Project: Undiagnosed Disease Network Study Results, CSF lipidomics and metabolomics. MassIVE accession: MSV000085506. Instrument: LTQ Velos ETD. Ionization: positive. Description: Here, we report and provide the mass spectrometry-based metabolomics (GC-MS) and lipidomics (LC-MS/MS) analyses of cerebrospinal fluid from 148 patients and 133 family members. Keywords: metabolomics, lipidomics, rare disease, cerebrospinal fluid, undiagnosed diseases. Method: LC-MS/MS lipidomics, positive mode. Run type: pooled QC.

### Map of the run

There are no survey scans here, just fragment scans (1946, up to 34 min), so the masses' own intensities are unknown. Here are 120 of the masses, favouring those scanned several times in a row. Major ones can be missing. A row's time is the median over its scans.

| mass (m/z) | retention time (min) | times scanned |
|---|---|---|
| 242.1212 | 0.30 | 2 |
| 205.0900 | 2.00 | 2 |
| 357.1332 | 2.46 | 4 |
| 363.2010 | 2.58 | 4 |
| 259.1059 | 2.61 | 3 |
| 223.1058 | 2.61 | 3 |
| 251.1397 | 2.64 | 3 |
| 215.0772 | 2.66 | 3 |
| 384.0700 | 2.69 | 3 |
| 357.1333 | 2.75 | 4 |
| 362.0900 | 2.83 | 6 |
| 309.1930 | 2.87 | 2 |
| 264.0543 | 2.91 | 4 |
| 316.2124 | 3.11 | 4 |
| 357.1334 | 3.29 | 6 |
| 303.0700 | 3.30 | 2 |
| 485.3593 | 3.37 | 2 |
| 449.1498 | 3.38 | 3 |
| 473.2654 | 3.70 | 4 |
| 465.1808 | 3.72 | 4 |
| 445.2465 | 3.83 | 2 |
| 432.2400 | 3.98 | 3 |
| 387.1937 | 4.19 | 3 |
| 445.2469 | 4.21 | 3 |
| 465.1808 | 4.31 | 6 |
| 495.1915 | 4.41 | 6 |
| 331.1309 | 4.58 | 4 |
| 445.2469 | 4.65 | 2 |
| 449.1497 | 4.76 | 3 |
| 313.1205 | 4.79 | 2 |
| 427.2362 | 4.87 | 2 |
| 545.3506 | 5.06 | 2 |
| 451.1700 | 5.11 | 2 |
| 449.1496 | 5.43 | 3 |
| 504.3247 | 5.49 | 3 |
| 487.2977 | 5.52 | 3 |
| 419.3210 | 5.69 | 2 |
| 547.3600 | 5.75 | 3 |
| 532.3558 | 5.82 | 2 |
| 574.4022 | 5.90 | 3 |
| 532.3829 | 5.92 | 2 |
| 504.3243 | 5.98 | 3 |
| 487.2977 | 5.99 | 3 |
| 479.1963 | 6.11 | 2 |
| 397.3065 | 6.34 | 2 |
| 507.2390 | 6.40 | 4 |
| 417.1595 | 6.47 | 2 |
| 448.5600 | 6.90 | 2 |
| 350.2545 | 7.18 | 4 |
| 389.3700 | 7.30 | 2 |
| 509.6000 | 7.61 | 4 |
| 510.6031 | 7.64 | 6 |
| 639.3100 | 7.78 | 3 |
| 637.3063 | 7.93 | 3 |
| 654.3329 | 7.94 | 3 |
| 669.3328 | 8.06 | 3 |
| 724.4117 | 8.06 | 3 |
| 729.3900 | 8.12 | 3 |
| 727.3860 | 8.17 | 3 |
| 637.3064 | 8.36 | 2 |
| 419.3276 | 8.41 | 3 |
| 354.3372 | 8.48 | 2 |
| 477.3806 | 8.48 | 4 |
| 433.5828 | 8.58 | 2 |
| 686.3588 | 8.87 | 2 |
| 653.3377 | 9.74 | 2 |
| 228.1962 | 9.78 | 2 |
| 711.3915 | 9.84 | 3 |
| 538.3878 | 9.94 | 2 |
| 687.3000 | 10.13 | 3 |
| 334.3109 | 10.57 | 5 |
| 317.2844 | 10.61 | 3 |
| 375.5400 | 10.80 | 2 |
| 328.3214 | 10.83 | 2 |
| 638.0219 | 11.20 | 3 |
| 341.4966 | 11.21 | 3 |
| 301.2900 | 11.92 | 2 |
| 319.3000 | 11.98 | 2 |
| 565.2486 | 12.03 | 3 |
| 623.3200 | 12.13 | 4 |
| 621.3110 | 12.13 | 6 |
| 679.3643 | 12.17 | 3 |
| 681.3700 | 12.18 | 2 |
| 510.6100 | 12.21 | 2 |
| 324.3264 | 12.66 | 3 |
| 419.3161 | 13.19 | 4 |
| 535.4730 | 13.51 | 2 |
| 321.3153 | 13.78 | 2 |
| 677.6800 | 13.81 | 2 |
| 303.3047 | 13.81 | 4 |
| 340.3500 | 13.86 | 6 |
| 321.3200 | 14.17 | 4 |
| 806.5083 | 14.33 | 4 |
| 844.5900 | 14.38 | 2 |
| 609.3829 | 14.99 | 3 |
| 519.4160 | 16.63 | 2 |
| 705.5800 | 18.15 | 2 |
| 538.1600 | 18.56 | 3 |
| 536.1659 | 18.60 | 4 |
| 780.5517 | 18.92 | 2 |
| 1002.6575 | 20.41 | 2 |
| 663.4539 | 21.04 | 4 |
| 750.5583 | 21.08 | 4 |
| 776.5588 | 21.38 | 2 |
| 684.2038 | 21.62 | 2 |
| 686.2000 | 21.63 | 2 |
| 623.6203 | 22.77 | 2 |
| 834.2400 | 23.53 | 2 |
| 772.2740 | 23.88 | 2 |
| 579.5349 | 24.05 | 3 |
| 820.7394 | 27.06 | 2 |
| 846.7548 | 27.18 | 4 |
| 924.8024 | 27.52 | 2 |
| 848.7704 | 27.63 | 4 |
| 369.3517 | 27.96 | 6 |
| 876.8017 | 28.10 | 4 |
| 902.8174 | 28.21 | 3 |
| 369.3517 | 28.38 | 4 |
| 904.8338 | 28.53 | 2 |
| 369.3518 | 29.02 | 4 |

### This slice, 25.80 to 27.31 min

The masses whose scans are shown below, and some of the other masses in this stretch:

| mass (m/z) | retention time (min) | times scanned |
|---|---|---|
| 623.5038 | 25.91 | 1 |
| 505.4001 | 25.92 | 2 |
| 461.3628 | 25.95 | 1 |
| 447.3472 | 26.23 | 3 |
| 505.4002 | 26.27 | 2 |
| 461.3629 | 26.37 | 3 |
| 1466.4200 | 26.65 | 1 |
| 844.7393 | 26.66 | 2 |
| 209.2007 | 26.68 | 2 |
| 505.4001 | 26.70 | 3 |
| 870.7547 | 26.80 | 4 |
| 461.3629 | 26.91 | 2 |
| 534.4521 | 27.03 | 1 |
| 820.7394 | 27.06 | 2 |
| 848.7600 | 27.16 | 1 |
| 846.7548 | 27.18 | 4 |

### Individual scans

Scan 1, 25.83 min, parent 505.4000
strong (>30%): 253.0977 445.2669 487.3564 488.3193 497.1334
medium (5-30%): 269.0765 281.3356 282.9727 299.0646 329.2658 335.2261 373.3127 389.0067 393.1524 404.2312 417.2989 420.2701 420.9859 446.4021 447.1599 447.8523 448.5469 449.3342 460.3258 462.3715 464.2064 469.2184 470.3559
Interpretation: Ion formula probably C30H53N2O4+. This scan alone may not settle the call.

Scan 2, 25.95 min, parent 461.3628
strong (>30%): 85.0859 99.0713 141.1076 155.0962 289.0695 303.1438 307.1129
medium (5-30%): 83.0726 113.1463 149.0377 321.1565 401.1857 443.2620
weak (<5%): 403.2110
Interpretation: Ion formula C29H49O4+; adduct and structure open. This scan alone may not settle the call. Some main peaks are unassigned, so the spectrum may be mixed.

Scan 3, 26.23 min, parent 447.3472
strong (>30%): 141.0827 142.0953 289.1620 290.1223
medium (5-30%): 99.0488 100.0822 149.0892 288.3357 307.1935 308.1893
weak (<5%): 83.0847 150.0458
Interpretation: Ion formula probably C28H47O4+. This scan alone may not settle the call. Some main peaks are unassigned, so the spectrum may be mixed.

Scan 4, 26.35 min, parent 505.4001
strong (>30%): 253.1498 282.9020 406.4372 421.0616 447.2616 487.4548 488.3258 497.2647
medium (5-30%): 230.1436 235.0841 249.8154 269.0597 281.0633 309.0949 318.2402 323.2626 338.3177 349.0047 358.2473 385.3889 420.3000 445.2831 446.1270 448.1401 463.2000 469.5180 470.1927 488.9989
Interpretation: Ion formula probably C30H53N2O4+. This scan alone may not settle the call. Some main peaks are unassigned, so the spectrum may be mixed.

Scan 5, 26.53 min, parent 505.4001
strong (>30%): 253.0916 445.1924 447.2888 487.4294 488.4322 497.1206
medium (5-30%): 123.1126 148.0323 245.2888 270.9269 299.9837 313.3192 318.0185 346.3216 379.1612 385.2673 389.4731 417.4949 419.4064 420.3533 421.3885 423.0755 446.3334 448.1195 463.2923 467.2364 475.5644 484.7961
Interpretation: Ion formula probably C30H53N2O4+. This scan alone may not settle the call.

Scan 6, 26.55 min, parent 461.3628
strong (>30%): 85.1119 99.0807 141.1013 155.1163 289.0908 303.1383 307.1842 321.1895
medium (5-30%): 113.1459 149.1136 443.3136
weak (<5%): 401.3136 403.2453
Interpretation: Ion formula probably C29H49O4+. This scan alone may not settle the call. Some main peaks are unassigned, so the spectrum may be mixed.

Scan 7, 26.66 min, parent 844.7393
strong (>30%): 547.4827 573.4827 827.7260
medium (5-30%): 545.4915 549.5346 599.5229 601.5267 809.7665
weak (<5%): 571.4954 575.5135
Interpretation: Ion formula C53H98NO6+; adduct and structure open.

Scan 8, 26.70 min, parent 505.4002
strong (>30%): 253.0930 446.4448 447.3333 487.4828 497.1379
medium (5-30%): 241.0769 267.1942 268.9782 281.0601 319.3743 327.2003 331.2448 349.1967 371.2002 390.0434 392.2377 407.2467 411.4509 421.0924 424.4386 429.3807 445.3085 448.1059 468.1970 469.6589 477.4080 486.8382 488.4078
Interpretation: Ion formula probably C30H53N2O4+. This scan alone may not settle the call.

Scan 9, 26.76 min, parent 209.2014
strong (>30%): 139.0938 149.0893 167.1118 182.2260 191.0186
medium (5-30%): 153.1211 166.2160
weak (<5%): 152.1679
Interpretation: Ion formula probably C13H25N2+. This scan alone may not settle the call. Some main peaks are unassigned, so the spectrum may be mixed.

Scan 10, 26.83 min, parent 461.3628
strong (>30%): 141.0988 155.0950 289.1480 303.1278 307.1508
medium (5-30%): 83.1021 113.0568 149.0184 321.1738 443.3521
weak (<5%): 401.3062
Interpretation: Ion formula probably C29H49O4+. This scan alone may not settle the call. Some main peaks are unassigned, so the spectrum may be mixed.

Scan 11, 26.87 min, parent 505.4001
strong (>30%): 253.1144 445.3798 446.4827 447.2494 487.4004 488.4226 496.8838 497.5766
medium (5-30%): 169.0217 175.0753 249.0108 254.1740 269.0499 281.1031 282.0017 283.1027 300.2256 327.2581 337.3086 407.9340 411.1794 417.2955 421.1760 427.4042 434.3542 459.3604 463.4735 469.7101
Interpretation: Ion formula probably C30H53N2O4+. This scan alone may not settle the call.

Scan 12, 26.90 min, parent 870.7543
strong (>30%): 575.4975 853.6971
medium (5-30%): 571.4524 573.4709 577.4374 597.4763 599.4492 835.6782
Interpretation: Ion formula probably C55H100NO6+. Some main peaks are unassigned, so the spectrum may be mixed.

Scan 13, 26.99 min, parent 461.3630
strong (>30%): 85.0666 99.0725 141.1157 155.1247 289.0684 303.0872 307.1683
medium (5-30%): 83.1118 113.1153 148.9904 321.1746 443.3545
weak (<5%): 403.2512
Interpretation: Ion formula probably C29H49O4+. Another ion of the same compound would help confirm this. Some main peaks are unassigned, so the spectrum may be mixed.

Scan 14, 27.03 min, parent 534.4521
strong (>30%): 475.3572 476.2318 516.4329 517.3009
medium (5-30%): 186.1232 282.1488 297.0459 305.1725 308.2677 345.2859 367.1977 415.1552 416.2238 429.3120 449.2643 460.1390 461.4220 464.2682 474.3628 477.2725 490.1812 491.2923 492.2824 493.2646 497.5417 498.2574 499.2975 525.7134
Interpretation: Ion formula probably C33H60NO4+.

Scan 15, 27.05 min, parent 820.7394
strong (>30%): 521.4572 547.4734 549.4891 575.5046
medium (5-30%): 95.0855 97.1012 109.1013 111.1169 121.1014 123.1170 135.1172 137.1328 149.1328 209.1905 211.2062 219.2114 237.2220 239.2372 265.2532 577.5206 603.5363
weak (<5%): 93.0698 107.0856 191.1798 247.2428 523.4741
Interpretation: Level 3: TG 48:2 | C51H94O6 | [M+NH4]+.
Fragment ions:
  95.0855 = C7H11+
  97.1012 = C7H13+
  109.1013 = C8H13+
  111.1169 = C8H15+
  121.1014 = C9H13+
  123.1170 = C9H15+
  135.1172 = C10H15+
  137.1328 = C10H17+
  149.1328 = C11H17+
  209.1905 = C14H25O+
  211.2062 = C14H27O+
  219.2114 = C16H27+
  237.2220 = C16H29O+
  239.2372 = C16H31O+
  247.2428 = C18H31+
  265.2532 = C18H33O+
  521.4572 = C33H61O4+
  547.4734 = C35H63O4+
  549.4891 = C35H65O4+
  575.5046 = C37H67O4+
  577.5206 = C37H69O4+
  603.5363 = C39H71O4+

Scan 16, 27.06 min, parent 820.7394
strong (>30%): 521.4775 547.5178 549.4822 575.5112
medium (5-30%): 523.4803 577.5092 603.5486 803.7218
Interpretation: Ion formula probably C51H98NO6+.

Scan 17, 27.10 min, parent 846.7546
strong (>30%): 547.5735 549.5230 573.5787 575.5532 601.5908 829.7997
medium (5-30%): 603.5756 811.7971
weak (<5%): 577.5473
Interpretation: Ion formula probably C53H100NO6+.

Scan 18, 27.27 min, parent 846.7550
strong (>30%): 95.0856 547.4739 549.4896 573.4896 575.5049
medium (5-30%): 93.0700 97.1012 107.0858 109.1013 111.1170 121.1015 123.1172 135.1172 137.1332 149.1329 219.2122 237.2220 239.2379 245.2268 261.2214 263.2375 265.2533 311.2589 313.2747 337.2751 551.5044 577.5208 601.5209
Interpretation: [M+NH4]+ of TG 50:3, C53H96O6 (rule-based lipid annotation).
Fragment ions:
  93.0700 = C7H9+
  95.0856 = C7H11+
  97.1012 = C7H13+
  107.0858 = C8H11+
  109.1013 = C8H13+
  111.1170 = C8H15+
  121.1015 = C9H13+
  123.1172 = C9H15+
  135.1172 = C10H15+
  137.1332 = C10H17+
  149.1329 = C11H17+
  237.2220 = C16H29O+
  239.2379 = C16H31O+
  245.2268 = C18H29+
  261.2214 = C18H29O+
  263.2375 = C18H31O+
  265.2533 = C18H33O+
  311.2589 = C19H35O3+
  313.2747 = C19H37O3+
  337.2751 = C21H37O3+
  547.4739 = C35H63O4+
  549.4896 = C35H65O4+
  551.5044 = C35H67O4+
  573.4896 = C37H65O4+
  575.5049 = C37H67O4+
  577.5208 = C37H69O4+
  601.5209 = C39H69O4+

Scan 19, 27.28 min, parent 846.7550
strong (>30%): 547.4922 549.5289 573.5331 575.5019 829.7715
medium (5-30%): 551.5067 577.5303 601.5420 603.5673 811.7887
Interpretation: Ion formula C53H100NO6+; adduct and structure open. Confidence 0.94. Class: Glycerolipids.
Fragment ions:
  547.4922 = C32H67O6+
  551.5067 = C35H67O4+
  575.5019 = C37H67O4+
  601.5420 = C36H73O6+

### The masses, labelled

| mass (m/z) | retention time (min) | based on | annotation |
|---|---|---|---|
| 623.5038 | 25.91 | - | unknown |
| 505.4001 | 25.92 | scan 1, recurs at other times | tentatively C30H53N2O4+ (perhaps background, or a peak's tail) |
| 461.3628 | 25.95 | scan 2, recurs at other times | probably C29H49O4+ (the spectrum may be mixed) (perhaps background, or a peak's tail) |
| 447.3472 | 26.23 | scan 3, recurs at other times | tentatively C28H47O4+ (the spectrum may be mixed) (perhaps background, or a peak's tail) |
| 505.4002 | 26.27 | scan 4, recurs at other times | tentatively C30H53N2O4+ (the spectrum may be mixed) (perhaps background, or a peak's tail) |
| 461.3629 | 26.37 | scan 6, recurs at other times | tentatively C29H49O4+ (the spectrum may be mixed) (perhaps background, or a peak's tail) |
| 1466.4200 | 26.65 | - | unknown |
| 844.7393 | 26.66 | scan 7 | probably C53H98NO6+ |
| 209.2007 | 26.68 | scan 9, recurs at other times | tentatively C13H25N2+ (the spectrum may be mixed) (perhaps background, or a peak's tail) |
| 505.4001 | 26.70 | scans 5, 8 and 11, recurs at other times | tentatively C30H53N2O4+ (perhaps background, or a peak's tail) |
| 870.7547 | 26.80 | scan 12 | tentatively C55H100NO6+ (the spectrum may be mixed) |
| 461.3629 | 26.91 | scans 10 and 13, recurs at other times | tentatively C29H49O4+ (the spectrum may be mixed) (perhaps background, or a peak's tail) |
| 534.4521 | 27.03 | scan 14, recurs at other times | tentatively C33H60NO4+ (perhaps background, or a peak's tail) |
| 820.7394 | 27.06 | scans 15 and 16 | TG 48:2, C51H94O6 [M+NH4]+ |
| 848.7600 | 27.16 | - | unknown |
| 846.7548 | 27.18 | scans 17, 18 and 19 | TG 50:3, C53H96O6 [M+NH4]+ |